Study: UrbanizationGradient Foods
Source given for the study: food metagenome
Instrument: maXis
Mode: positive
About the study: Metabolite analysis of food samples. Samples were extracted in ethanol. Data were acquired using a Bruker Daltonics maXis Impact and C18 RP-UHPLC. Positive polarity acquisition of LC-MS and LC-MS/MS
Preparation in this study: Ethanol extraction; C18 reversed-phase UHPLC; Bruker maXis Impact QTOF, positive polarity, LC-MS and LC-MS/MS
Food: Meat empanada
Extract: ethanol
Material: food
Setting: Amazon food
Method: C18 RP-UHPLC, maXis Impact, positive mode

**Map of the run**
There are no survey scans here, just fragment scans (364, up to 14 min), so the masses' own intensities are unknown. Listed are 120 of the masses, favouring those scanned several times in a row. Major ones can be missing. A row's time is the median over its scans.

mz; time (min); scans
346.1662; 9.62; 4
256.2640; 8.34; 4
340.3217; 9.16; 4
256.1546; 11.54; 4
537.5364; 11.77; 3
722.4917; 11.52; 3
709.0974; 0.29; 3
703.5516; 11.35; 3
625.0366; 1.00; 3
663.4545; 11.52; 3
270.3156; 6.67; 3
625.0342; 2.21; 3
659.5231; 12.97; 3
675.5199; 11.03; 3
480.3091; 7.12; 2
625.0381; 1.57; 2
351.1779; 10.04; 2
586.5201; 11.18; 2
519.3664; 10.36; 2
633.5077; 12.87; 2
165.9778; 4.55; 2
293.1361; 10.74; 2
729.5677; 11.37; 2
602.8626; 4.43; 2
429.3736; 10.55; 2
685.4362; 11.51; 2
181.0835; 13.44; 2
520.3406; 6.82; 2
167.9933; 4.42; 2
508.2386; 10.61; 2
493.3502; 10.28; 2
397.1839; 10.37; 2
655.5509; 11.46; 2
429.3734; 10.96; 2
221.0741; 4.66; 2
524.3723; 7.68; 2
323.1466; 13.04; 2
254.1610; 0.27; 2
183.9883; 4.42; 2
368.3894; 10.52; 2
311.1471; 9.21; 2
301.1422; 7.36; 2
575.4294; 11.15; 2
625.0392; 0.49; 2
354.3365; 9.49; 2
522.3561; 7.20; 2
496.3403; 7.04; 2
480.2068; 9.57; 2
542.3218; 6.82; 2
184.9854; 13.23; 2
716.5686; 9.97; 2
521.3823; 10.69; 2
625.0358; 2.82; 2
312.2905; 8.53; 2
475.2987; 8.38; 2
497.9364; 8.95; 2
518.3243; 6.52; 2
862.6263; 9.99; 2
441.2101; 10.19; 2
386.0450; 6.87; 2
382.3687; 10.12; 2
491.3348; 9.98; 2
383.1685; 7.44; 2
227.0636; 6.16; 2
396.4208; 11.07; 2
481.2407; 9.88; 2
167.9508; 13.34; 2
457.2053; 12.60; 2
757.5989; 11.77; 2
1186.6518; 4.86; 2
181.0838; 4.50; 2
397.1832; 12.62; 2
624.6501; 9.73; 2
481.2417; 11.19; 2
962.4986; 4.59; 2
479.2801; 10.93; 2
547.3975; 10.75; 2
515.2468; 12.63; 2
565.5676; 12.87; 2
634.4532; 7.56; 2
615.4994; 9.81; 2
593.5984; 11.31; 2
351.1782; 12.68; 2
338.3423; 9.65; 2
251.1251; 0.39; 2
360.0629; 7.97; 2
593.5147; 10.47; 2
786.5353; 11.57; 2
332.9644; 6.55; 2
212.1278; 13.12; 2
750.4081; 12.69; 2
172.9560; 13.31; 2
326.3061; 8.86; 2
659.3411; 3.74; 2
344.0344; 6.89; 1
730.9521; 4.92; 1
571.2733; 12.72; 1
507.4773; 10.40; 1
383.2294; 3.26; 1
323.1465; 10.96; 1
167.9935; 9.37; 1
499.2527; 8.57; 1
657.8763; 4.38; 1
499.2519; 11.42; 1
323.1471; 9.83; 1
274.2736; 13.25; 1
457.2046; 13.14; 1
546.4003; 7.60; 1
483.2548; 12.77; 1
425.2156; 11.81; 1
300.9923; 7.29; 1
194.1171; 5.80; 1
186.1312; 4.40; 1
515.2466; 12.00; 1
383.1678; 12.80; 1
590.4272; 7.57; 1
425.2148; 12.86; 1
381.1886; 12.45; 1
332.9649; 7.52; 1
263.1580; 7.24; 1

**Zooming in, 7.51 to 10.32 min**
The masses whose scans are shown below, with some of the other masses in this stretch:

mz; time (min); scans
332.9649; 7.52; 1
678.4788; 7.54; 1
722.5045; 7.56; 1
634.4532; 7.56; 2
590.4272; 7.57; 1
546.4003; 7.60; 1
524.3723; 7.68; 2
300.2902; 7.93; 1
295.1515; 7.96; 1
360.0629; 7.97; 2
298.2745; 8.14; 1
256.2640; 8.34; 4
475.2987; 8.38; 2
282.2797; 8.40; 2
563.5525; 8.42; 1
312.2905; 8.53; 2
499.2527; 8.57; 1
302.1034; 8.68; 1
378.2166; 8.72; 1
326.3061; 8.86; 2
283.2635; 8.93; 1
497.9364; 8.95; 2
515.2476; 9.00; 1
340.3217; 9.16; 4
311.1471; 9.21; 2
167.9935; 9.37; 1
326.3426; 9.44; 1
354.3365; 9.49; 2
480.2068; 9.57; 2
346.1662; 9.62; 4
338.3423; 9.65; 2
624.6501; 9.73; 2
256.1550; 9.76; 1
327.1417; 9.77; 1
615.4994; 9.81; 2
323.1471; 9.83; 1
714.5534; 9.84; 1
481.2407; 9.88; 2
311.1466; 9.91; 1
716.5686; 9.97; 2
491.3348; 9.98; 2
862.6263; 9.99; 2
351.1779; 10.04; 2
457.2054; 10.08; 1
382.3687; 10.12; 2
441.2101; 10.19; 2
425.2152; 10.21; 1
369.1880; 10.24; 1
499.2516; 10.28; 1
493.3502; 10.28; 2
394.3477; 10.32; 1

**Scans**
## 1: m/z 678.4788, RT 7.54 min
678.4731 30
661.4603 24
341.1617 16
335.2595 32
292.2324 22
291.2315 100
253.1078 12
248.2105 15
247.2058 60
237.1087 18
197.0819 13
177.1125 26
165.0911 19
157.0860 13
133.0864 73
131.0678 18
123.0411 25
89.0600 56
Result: Fragments: 291.2315 C19H31O2+, 133.0864 C6H13O3+. Ion formula probably C35H68NO11+.

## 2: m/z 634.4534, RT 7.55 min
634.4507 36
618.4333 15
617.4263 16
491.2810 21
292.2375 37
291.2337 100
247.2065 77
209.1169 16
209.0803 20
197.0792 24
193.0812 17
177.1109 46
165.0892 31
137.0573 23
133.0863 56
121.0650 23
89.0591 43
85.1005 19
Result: Fragment formulas: 247.2065 C17H27O+, 177.1109 C8H17O4+, 133.0863 C6H13O3+. [M+NH4]+ of C33H60O10; best candidate, uncertain: Nonoxynol-9, CCCCCCCCCc1ccc(OCCOCCOCCOCCOCCOCCOCCOCCOCCO)cc1. Likely class: Phenol ethers.
Candidates for C33H60O10 [M+NH4]+, with the chance of each:
  Nonoxynol-9, CCCCCCCCCc1ccc(OCCOCCOCCOCCOCCOCCOCCOCCOCCO)cc1, p=0.51
  CCC(C)CCC(CC)c1ccc(OCCOCCOCCOCCOCCOCCOCCOCCOCCO)cc1, p=0.07
  CCC(C)CC(C)(CC)c1ccc(OCCOCCOCCOCCOCCOCCOCCOCCOCCO)cc1, p=0.06
  CCCCCCC(C)(C)c1ccc(OCCOCCOCCOCCOCCOCCOCCOCCOCCO)cc1, p=0.05
  none of these, p=0.31

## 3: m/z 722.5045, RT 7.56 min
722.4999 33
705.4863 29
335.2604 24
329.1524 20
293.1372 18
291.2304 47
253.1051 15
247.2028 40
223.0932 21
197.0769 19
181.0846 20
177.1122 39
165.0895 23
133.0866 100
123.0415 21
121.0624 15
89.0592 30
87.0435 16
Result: Ion formula probably C37H72NO12+. Likely class: Phenol ethers.

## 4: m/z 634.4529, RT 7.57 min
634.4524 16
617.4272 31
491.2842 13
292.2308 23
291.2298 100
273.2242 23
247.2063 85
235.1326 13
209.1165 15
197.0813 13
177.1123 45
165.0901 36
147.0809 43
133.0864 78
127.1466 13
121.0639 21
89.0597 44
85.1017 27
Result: Fragments: 291.2298 C19H31O2+, 247.2063 C17H27O+, 177.1123 C8H17O4+, 133.0864 C6H13O3+. [M+NH4]+ of C33H60O10; best candidate, uncertain: Nonoxynol-9, CCCCCCCCCc1ccc(OCCOCCOCCOCCOCCOCCOCCOCCOCCO)cc1. Likely class: Phenol ethers.
Candidates for C33H60O10 [M+NH4]+, with the chance of each:
  Nonoxynol-9, CCCCCCCCCc1ccc(OCCOCCOCCOCCOCCOCCOCCOCCOCCO)cc1, p=0.52
  CCC(C)CCC(CC)c1ccc(OCCOCCOCCOCCOCCOCCOCCOCCOCCO)cc1, p=0.07
  CCC(C)CC(C)(CC)c1ccc(OCCOCCOCCOCCOCCOCCOCCOCCOCCO)cc1, p=0.06
  CCCCCCC(C)(C)c1ccc(OCCOCCOCCOCCOCCOCCOCCOCCOCCO)cc1, p=0.05
  none of these, p=0.30

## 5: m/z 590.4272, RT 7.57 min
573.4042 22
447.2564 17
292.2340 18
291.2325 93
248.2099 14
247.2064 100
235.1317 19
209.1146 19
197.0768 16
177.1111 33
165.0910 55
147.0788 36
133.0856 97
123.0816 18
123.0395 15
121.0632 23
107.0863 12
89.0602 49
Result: Tentatively CCCCCCCCCc1ccc(OCCOCCOCCOCCOCCOCCOCCOCCO)cc1 or a related isomer (C31H56O9, [M+NH4]+). Likely class: Phenol ethers.
Candidates for C31H56O9 [M+NH4]+, with the chance of each:
  CCCCCCCCCc1ccc(OCCOCCOCCOCCOCCOCCOCCOCCO)cc1, p=0.29
  CCCCCCC(C)(C)c1ccc(OCCOCCOCCOCCOCCOCCOCCOCCO)cc1, p=0.20
  none of these, p=0.51

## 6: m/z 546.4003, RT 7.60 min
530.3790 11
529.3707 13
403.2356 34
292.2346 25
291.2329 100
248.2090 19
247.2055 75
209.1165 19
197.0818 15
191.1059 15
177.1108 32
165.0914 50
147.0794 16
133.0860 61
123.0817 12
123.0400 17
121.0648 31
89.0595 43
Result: Ion C29H56NO8+, likely [M+NH4]+ of C29H52O8; structure open. Likely class: Phenol ethers.
Candidates for C29H52O8 [M+NH4]+, with the chance of each:
  CCCCCCCCCc1ccc(OCCOCCOCCOCCOCCOCCOCCO)cc1, p=0.43
  CCCCCCCCCc1ccccc1OCCOCCOCCOCCOCCOCCOCCO, p=0.04
  none of these, p=0.53

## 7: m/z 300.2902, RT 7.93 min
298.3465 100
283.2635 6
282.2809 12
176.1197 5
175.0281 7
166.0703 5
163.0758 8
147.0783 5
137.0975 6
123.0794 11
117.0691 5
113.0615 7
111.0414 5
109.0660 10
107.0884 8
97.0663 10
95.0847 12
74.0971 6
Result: Composition C18H38NO2+; not identified further. Some main peaks are unassigned, so the spectrum may be mixed.

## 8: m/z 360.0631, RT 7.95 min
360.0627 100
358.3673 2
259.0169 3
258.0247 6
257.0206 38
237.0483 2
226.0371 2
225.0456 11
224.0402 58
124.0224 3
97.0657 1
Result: Ion formula probably C20H14N3S2+.

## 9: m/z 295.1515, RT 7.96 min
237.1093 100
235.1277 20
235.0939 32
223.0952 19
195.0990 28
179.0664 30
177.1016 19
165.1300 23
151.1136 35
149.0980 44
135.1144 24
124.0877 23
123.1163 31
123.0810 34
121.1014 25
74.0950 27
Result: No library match. Formula: undetermined. Fragments with one fitting formula: 123.1163 C9H15+, 121.1014 C9H13+.

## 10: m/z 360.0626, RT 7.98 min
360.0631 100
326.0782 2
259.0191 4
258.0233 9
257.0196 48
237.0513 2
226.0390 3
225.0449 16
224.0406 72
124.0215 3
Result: Fragment formulas: 257.0196 C13H9N2S2+, 124.0215 C6H6NS+. Ion formula probably C20H14N3S2+.

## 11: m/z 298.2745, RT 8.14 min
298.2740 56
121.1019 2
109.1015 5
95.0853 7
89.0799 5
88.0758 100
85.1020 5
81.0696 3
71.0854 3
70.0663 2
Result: Ion C18H36NO2+, likely [M+H]+ of C18H35NO2; structure open.
Candidates for C18H35NO2 [M+H]+, with the chance of each:
  1-morpholin-4-yltetradecan-1-one, CCCCCCCCCCCCCC(=O)N1CCOCC1, p=0.36
  none of these, p=0.64

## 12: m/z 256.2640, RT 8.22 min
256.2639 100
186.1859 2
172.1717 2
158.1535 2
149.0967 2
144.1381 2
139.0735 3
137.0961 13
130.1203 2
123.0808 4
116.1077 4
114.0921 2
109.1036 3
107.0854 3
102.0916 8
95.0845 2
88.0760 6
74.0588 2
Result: Ion C16H34NO+, likely [M+H]+ of C16H33NO; structure open.

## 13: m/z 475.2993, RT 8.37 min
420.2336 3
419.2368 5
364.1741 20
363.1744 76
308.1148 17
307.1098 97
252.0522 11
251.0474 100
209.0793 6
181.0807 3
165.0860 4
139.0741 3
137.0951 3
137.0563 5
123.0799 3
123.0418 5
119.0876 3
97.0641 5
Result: Fragment formulas: 307.1098 C16H20O4P+, 97.0641 C6H9O+. Ion C28H44O4P+, likely [M+H]+ of C28H43O4P; structure open. Likely class: Organic phosphoric acids and derivatives.

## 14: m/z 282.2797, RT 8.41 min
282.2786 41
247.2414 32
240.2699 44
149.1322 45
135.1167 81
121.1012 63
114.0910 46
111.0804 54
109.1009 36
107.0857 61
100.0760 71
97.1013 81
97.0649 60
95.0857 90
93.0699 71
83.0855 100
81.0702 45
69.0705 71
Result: Composition C18H36NO+; not identified further. Likely class: Fatty Acyls.

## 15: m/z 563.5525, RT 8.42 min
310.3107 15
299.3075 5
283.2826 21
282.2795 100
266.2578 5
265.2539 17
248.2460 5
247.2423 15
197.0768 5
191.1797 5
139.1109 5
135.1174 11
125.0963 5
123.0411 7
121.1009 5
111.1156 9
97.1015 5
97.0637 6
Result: Composition C36H71N2O2+; not identified further. Likely class: Fatty Acyls.

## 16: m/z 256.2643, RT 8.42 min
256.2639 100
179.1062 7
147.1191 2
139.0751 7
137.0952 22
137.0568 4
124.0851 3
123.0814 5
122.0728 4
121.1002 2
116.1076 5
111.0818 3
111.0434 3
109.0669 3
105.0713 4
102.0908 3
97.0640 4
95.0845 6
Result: Ion formula probably C16H34NO+. This scan alone may not settle the call.

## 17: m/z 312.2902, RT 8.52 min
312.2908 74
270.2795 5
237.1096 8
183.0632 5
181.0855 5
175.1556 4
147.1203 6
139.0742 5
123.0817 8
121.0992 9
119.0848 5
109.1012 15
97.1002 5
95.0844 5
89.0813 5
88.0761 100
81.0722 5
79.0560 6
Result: Composition C19H38NO2+; not identified further.

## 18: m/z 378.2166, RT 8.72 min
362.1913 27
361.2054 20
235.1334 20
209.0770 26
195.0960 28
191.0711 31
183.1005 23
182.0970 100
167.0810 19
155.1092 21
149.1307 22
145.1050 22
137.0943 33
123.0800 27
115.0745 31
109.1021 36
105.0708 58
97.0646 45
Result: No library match. Formula: undetermined.

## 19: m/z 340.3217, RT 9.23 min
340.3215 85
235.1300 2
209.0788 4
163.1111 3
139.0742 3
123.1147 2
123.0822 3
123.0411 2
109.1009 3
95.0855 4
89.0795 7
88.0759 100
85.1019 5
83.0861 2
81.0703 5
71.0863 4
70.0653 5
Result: Assigned ions: 88.0759 C4H10NO+, 85.1019 C6H13+, 70.0653 C4H8N+. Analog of Thr-C17:0 (CCCCCCCCCCCCCCCCC(=O)NC(C(=O)O)C(C)O); mass difference -31.9898, -O2. (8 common, 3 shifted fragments) Likely C21H41NO2, observed as [M+H]+. The link is tentative.

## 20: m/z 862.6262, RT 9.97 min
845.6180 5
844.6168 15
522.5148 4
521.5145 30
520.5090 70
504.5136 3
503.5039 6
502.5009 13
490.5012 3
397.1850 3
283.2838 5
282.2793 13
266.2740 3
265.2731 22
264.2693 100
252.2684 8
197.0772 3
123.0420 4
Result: [M+H]+ of Hex2Cer 18:1;O2/16:0, C46H87NO13; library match, given at the level the spectrum supports. Belongs to dihexosylceramide.

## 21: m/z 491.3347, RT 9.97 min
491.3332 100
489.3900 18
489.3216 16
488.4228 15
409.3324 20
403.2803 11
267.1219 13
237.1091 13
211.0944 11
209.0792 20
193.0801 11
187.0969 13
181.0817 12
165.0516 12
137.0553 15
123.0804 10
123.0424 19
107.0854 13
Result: Assigned ions: 409.3324 C25H45O4+, 267.1219 C14H19O5+, 187.0969 C9H15O4+, 107.0854 C8H11+. Ion formula probably C27H48NaO6+.

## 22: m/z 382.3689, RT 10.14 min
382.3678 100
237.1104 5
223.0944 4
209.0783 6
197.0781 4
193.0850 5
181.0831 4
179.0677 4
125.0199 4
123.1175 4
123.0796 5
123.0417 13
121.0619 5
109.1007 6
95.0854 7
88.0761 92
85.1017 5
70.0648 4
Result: Ion formula probably C24H48NO2+. This scan alone may not settle the call.
Candidates for C24H47NO2 [M+H]+, with the chance of each:
  1-morpholin-4-ylicosan-1-one, CCCCCCCCCCCCCCCCCCCC(=O)N1CCOCC1, p=0.10
  3,7,11,15-tetramethyl-1-morpholin-4-ylhexadecan-1-one, CC(C)CCCC(C)CCCC(C)CCCC(C)CC(=O)N1CCOCC1, p=0.08
  none of these, p=0.82

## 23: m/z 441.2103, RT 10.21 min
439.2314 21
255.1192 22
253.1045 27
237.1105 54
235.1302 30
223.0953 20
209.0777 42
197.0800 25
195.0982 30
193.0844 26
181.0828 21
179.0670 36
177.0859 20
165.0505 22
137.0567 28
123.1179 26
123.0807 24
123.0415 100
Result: Ion C20H34NaO9+, likely [M+Na]+ of C20H34O9; structure open. This scan alone may not settle the call.

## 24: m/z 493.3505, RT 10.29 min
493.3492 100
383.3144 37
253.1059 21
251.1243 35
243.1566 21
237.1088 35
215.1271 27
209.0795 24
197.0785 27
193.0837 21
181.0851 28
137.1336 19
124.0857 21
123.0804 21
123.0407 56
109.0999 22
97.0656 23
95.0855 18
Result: Ion formula probably C27H50NaO6+.

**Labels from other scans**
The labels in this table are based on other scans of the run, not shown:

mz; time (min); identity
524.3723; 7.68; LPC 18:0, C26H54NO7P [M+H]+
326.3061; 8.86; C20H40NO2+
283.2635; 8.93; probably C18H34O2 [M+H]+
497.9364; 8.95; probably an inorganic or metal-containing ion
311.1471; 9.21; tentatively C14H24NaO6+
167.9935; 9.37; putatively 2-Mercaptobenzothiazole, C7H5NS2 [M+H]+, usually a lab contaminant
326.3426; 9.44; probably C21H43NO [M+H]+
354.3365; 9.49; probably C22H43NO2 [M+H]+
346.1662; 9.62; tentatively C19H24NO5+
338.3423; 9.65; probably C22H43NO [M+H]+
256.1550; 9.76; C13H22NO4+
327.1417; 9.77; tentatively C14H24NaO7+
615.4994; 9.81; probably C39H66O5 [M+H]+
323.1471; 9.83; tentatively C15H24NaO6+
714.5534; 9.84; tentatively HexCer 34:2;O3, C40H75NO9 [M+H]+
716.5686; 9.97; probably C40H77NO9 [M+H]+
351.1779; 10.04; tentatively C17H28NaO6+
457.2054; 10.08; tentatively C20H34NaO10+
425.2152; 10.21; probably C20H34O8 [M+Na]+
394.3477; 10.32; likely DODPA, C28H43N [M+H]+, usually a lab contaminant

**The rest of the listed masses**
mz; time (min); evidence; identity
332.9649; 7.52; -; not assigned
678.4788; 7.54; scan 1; tentatively C35H68NO11+, in a PEG-type series, so probably a contaminant
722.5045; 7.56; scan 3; tentatively C37H72NO12+, in a PEG-type series, so probably a contaminant
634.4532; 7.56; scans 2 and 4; tentatively Nonoxynol-9, C33H60O10 [M+NH4]+, usually a lab contaminant
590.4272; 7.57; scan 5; tentatively CCCCCCCCCc1ccc(OCCOCCOCCOCCOCCOCCOCCOCCO)cc1 or an isomer, C31H56O9 [M+NH4]+, usually a lab contaminant
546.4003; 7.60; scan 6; probably C29H52O8 [M+NH4]+, in a PEG-type series, so probably a contaminant
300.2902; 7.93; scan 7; probably C18H38NO2+ (the spectrum may be mixed)
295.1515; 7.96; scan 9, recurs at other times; not assigned (perhaps background, or a peak's tail)
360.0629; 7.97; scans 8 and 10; tentatively C20H14N3S2+
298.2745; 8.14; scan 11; probably C18H35NO2 [M+H]+
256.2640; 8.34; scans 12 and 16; probably C16H33NO [M+H]+
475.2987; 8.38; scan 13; probably C28H43O4P [M+H]+
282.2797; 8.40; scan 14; C18H36NO+
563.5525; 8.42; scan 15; C36H71N2O2+
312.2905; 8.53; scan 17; C19H38NO2+
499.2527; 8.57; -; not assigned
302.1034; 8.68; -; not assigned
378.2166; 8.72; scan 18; not assigned
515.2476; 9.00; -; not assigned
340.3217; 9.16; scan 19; probably C21H41NO2 [M+H]+
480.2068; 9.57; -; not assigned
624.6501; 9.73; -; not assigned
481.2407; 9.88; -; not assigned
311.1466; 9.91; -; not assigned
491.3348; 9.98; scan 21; tentatively C27H48NaO6+
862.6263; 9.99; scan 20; putatively Hex2Cer 18:1;O2/16:0, C46H87NO13 [M+H]+
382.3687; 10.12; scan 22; tentatively C24H48NO2+
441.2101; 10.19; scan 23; probably C20H34O9 [M+Na]+
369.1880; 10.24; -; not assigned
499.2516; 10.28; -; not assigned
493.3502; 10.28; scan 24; tentatively C27H50NaO6+